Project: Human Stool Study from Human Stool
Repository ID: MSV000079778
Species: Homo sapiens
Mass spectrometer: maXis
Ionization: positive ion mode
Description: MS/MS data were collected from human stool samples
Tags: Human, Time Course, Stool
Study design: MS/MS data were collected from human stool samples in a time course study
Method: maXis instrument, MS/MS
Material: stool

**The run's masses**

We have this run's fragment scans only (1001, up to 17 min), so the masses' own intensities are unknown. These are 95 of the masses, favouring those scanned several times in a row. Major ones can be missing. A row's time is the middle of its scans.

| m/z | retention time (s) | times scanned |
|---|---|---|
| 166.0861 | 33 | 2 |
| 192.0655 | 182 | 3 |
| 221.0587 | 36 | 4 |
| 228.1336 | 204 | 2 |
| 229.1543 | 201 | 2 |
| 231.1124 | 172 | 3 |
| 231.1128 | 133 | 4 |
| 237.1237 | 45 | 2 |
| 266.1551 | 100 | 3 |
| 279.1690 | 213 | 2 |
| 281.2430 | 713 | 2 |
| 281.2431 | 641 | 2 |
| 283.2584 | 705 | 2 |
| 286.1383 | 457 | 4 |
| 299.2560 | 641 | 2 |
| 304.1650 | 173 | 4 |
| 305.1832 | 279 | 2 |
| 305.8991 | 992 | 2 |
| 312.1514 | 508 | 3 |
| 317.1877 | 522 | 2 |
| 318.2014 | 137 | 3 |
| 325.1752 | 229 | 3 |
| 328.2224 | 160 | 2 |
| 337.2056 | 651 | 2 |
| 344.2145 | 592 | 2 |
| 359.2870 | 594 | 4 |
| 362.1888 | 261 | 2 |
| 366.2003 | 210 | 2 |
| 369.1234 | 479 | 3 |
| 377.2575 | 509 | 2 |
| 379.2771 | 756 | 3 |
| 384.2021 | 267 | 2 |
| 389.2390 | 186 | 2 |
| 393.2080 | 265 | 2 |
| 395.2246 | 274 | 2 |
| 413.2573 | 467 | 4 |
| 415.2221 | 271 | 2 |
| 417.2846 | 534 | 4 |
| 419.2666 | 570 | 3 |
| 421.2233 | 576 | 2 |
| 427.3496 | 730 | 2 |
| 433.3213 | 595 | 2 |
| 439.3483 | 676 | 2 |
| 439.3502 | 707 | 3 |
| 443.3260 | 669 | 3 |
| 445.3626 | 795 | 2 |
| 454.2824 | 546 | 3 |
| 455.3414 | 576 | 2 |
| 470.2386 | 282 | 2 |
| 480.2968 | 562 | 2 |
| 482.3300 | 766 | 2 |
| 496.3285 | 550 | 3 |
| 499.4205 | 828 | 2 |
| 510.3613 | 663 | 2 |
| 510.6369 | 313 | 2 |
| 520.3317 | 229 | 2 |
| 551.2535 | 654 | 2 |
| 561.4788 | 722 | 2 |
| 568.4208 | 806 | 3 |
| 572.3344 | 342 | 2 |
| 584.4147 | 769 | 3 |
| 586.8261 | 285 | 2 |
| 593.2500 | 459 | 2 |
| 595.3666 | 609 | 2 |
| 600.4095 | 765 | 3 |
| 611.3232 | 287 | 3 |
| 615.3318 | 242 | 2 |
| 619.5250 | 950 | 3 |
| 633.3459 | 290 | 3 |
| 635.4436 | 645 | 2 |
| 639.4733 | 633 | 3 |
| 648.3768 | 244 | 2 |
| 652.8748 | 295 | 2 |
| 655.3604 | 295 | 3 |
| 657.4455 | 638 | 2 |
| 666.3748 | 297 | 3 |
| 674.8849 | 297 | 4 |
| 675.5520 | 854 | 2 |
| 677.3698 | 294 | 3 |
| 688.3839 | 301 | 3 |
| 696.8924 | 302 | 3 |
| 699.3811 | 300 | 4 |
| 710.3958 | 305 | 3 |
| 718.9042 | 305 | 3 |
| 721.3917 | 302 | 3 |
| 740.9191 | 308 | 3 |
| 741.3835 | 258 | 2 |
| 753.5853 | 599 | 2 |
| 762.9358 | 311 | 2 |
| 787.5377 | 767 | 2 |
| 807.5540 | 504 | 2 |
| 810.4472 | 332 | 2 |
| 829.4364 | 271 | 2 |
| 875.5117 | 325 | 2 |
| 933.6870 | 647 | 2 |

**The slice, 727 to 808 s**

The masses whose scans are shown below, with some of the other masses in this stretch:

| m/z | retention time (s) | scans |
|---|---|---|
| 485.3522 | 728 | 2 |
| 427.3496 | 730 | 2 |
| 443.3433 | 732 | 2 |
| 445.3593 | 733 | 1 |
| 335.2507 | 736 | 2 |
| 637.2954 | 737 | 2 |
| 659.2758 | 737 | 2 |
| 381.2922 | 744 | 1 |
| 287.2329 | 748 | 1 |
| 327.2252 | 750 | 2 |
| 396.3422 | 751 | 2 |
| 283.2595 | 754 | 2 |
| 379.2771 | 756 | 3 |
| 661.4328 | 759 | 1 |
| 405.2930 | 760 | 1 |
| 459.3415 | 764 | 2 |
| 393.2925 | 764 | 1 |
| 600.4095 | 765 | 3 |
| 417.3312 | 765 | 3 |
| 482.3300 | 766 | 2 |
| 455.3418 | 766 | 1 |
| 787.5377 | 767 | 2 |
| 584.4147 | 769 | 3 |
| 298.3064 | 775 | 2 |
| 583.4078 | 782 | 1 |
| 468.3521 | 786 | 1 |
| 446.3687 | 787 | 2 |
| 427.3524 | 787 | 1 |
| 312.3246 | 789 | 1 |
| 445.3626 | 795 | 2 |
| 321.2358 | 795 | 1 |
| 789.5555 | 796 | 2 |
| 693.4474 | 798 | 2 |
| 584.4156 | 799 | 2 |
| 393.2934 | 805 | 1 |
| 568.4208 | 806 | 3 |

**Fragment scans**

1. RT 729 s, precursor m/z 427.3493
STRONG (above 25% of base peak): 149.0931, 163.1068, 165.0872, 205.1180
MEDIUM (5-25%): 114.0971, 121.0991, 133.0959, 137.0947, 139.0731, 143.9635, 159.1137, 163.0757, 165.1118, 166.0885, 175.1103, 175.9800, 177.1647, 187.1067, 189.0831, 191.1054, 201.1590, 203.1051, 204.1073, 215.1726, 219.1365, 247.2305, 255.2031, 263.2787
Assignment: Formula candidates: C24H47N2O4+ 0.10.

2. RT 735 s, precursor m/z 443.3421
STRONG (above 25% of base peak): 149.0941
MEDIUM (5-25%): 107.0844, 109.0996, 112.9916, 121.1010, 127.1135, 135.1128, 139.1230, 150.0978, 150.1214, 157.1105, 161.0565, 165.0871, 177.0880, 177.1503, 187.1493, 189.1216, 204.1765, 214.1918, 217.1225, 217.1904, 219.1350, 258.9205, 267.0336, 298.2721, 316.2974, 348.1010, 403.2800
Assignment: By mass alone: 127.1135 C8H15O+.

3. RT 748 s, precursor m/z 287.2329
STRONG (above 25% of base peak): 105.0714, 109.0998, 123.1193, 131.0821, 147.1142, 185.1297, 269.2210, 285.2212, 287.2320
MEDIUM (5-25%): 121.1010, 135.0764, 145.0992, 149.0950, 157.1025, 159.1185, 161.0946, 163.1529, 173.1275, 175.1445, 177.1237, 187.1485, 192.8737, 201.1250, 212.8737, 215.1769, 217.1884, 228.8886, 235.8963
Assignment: Formula candidates: C15H31N2O3+ 0.46. Precursor loses H2O to 269.2210.

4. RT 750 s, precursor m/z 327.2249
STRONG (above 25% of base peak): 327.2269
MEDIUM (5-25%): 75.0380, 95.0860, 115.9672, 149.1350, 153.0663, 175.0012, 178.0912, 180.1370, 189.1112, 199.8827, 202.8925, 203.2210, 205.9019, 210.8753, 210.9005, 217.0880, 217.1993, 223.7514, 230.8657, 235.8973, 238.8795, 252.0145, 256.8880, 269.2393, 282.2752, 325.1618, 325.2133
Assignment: Tentative composition C20H32NaO2+. A better scan would help confirm this. Much of the strong signal is not assigned to this ion.

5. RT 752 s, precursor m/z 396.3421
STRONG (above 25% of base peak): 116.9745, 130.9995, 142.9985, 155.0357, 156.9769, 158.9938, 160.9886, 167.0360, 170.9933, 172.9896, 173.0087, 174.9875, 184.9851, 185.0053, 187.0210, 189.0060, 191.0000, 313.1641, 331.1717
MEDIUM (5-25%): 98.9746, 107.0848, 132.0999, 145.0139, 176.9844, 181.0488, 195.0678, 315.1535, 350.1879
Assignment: Tentative composition C24H46NO3+. Much of the strong signal is not assigned to this ion.

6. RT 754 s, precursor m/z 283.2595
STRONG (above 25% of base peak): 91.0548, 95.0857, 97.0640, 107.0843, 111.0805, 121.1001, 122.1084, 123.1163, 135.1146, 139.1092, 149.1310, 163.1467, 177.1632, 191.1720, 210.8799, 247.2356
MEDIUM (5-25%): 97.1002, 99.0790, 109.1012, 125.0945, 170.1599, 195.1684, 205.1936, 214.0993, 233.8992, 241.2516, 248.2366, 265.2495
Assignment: Ion formula C18H35O2+; adduct and structure open. A better scan would help confirm this.
Structure candidates for C18H34O2 [M+H]+, most likely first:
- CC(CCCC(C)(C)O)C1CCC2C(O)CCCC12C, p=6%
- 2-methylpropyl tetradec-7-enoate, CCCCCCC=CCCCCCC(=O)OCC(C)C, p=3%
- other, p=91%
Fragment ions:
- 91.0548 C7H7+
- 95.0857 C7H11+
- 97.0640 C6H9O+
- 97.1002 C7H13+
- 99.0790 C6H11O+
- 107.0843 C8H11+
- 109.1012 C8H13+
- 111.0805 C7H11O+
- 121.1001 C9H13+
- 123.1163 C9H15+
- 125.0945 C8H13O+
- 149.1310 C11H17+
- 205.1936 C15H25+
- 241.2516 C16H33O+ (loss of C2H2O)
- 265.2495 C18H33O+ (loss of H2O)

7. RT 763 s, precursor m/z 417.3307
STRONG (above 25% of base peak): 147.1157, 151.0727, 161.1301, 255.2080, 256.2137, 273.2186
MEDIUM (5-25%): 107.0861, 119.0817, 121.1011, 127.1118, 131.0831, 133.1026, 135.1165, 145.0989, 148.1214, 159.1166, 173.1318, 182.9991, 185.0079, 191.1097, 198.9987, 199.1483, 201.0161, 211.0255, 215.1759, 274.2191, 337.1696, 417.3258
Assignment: Tentatively Tigogenin, CC1CCC2(OC1)OC1CC3C4CCC5CC(O)CCC5(C)C4CCC3(C)C1C2C or a related isomer (C27H44O3, [M+H]+). A better scan would help confirm this.
Structure candidates for C27H44O3 [M+H]+, most likely first:
- Tigogenin, CC1CCC2(OC1)OC1CC3C4CCC5CC(O)CCC5(C)C4CCC3(C)C1C2C, p=20%
- CC1CCC2(OC1)OC1CC3C4CCC5CCC(O)CC5(C)C4CCC3(C)C1C2C, p=10%
- CC1=C(CCC(C)CO)OC2CC3C4CCC5CC(O)CCC5(C)C4CCC3(C)C12, p=9%
- CC1CCC2(OC1)OC1CC3C4CCC5CCCCC5(C)C4CC(O)C3(C)C1C2C, p=4%
- other, p=57%
Fragment ions:
- 107.0861 C8H11+
- 121.1011 C9H13+
- 127.1118 C8H15O+
- 133.1026 C10H13+
- 135.1165 C10H15+
- 147.1157 C11H15+
- 159.1166 C12H15+
- 173.1318 C13H17+
- 199.1483 C15H19+
- 255.2080 C19H27+
- 273.2186 C19H29O+

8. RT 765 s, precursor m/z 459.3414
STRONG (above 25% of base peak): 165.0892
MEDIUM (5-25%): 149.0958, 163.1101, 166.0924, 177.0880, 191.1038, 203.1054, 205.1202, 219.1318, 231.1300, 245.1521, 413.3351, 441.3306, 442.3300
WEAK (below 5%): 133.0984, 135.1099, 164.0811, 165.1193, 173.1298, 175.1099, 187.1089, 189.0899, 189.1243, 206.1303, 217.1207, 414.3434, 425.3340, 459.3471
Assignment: Ion formula C29H47O4+; adduct and structure open. A better scan would help confirm this.
Fragment ions:
- 149.0958 C10H13O+
- 163.1101 C11H15O+
- 165.0892 C10H13O2+
- 175.1099 C12H15O+
- 203.1054 C13H15O2+
- 205.1202 C13H17O2+
- 217.1207 C14H17O2+
- 245.1521 C16H21O2+
- 459.3471 precursor

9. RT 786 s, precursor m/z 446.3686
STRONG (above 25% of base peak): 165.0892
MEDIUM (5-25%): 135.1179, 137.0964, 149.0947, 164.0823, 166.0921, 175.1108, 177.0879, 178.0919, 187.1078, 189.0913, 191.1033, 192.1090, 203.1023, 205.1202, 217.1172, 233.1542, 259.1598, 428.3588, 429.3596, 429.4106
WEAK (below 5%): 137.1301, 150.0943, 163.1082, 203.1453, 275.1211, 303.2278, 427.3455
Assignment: Formula candidates: C27H48N3O2+ 0.15. Precursor loses H2O to 428.3588. By mass alone: 135.1179 C10H15+.

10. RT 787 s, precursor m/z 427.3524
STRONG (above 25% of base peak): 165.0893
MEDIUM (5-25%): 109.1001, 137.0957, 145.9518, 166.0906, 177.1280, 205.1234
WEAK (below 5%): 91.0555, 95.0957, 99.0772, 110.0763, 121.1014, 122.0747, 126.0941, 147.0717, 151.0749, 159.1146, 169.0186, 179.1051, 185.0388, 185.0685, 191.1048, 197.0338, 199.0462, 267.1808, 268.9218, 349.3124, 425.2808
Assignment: Likely formula C29H46O2 ([M+H]+, ion C29H47O2+). A better scan would help confirm this.
Structure candidates for C29H46O2 [M+H]+, most likely first:
- CC(C)=CCCC(C)=CCCC(C)CCCC1(C)CCc2c(C)c(O)c(C)c(C)c2O1, p=6%
- Cc1c(C)c2c(c(C)c1O)CCC(C)(CCCC(C)CC=CC(C)C=CCC(C)C)O2, p=6%
- other, p=88%
Fragment ions:
- 109.1001 C8H13+
- 137.0957 C9H13O+
- 165.0893 C10H13O2+
- 177.1280 C12H17O+
- 179.1051 C11H15O2+
- 191.1048 C12H15O2+
- 205.1234 C13H17O2+

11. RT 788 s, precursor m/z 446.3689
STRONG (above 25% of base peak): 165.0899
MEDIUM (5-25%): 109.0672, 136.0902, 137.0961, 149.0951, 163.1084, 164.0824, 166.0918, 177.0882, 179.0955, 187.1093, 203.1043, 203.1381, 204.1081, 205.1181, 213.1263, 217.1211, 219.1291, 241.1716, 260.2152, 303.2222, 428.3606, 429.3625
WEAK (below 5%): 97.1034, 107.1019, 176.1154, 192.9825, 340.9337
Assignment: Formula candidates: C27H48N3O2+ 0.09. Precursor loses H2O to 428.3606.

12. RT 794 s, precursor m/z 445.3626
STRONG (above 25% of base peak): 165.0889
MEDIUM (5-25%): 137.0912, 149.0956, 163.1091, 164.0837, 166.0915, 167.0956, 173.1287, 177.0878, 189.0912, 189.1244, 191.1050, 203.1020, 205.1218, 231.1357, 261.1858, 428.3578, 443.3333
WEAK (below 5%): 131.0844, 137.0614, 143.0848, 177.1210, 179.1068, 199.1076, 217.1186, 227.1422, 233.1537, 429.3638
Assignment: Ion formula C29H49O3+; adduct and structure open. A better scan would help confirm this. Much of the strong signal is not assigned to this ion.

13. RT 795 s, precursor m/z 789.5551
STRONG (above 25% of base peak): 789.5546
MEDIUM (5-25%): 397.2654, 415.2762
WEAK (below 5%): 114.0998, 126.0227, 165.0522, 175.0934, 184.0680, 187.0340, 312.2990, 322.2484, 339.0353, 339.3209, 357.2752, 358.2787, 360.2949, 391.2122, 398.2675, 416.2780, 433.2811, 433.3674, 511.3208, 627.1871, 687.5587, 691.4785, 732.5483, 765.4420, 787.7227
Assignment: Tentative composition C48H78NaO7+. A better scan would help confirm this.

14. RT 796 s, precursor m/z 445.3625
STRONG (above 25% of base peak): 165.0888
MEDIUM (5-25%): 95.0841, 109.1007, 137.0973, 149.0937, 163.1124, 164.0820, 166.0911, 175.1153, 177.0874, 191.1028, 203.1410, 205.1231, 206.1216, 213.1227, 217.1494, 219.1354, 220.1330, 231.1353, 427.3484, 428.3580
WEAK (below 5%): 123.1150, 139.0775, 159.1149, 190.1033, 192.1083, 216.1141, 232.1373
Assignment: Ion formula C29H49O3+; adduct and structure open. A better scan would help confirm this. Much of the strong signal is not assigned to this ion.

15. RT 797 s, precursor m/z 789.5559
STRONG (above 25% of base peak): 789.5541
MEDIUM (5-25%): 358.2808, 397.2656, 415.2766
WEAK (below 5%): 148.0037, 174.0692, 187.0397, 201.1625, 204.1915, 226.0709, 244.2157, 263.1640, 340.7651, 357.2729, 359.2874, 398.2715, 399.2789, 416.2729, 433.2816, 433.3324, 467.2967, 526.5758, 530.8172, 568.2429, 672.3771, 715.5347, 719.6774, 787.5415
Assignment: Tentative composition C48H78NaO7+. A better scan would help confirm this.

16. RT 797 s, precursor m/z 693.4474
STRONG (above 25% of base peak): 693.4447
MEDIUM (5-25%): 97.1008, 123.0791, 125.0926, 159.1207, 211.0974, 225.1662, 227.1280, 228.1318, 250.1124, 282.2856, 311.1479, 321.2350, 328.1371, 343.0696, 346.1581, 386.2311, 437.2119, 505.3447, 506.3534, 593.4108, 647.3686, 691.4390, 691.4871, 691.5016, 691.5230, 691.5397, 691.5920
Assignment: Formula candidates: C37H67NaO8P+ 0.08. By mass alone: 97.1008 C7H13+.

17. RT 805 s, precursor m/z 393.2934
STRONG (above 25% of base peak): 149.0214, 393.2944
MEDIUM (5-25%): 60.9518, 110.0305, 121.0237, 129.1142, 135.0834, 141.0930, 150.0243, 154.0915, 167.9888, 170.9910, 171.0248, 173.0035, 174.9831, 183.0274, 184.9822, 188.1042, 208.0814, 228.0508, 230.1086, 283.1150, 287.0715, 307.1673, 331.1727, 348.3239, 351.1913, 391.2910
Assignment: Tentative composition C22H42NaO4+. A better scan would help confirm this.

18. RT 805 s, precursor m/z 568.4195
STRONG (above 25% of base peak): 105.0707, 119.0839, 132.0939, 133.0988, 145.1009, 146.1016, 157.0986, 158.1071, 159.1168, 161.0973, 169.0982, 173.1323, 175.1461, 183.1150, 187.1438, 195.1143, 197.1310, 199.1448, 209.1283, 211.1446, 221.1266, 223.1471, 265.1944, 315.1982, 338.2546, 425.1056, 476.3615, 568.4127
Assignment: Formula candidates: C30H59NNaO7+ 0.13.

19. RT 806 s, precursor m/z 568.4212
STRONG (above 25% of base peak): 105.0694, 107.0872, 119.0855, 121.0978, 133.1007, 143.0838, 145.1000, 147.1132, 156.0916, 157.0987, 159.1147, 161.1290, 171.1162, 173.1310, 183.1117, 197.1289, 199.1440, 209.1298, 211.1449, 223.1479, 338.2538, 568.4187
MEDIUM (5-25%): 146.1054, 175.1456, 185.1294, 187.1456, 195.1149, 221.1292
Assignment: By mass alone: 107.0872 C8H11+.

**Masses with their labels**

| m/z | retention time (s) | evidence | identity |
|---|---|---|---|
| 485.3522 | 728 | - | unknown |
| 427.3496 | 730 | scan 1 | unknown |
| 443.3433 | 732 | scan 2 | unknown |
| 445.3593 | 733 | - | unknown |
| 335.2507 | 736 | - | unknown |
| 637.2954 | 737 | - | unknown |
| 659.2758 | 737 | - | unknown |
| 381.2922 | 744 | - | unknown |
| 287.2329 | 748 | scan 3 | unknown |
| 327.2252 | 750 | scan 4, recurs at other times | tentatively C20H32NaO2+ (the spectrum may be mixed) (perhaps background, or a peak's tail) |
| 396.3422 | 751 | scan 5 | tentatively C24H46NO3+ (the spectrum may be mixed) |
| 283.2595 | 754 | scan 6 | probably C18H35O2+ |
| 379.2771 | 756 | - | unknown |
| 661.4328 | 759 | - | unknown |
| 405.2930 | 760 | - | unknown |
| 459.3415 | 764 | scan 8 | probably C29H47O4+ |
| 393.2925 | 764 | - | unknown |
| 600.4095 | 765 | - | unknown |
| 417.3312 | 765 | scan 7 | tentatively Tigogenin or an isomer, C27H44O3 [M+H]+ |
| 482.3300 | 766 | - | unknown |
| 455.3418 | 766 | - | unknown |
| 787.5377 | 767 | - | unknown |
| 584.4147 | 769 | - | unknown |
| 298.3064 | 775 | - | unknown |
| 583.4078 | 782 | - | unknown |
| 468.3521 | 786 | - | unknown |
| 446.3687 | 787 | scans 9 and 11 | unknown |
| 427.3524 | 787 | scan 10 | probably C29H46O2 [M+H]+ |
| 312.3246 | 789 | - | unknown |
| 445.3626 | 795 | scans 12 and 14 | probably C29H49O3+ (the spectrum may be mixed) |
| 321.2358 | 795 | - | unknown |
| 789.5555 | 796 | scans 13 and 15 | tentatively C48H78NaO7+ |
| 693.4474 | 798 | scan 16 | unknown |
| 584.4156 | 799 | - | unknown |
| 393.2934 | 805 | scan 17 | tentatively C22H42NaO4+ |
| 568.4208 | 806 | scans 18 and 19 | unknown |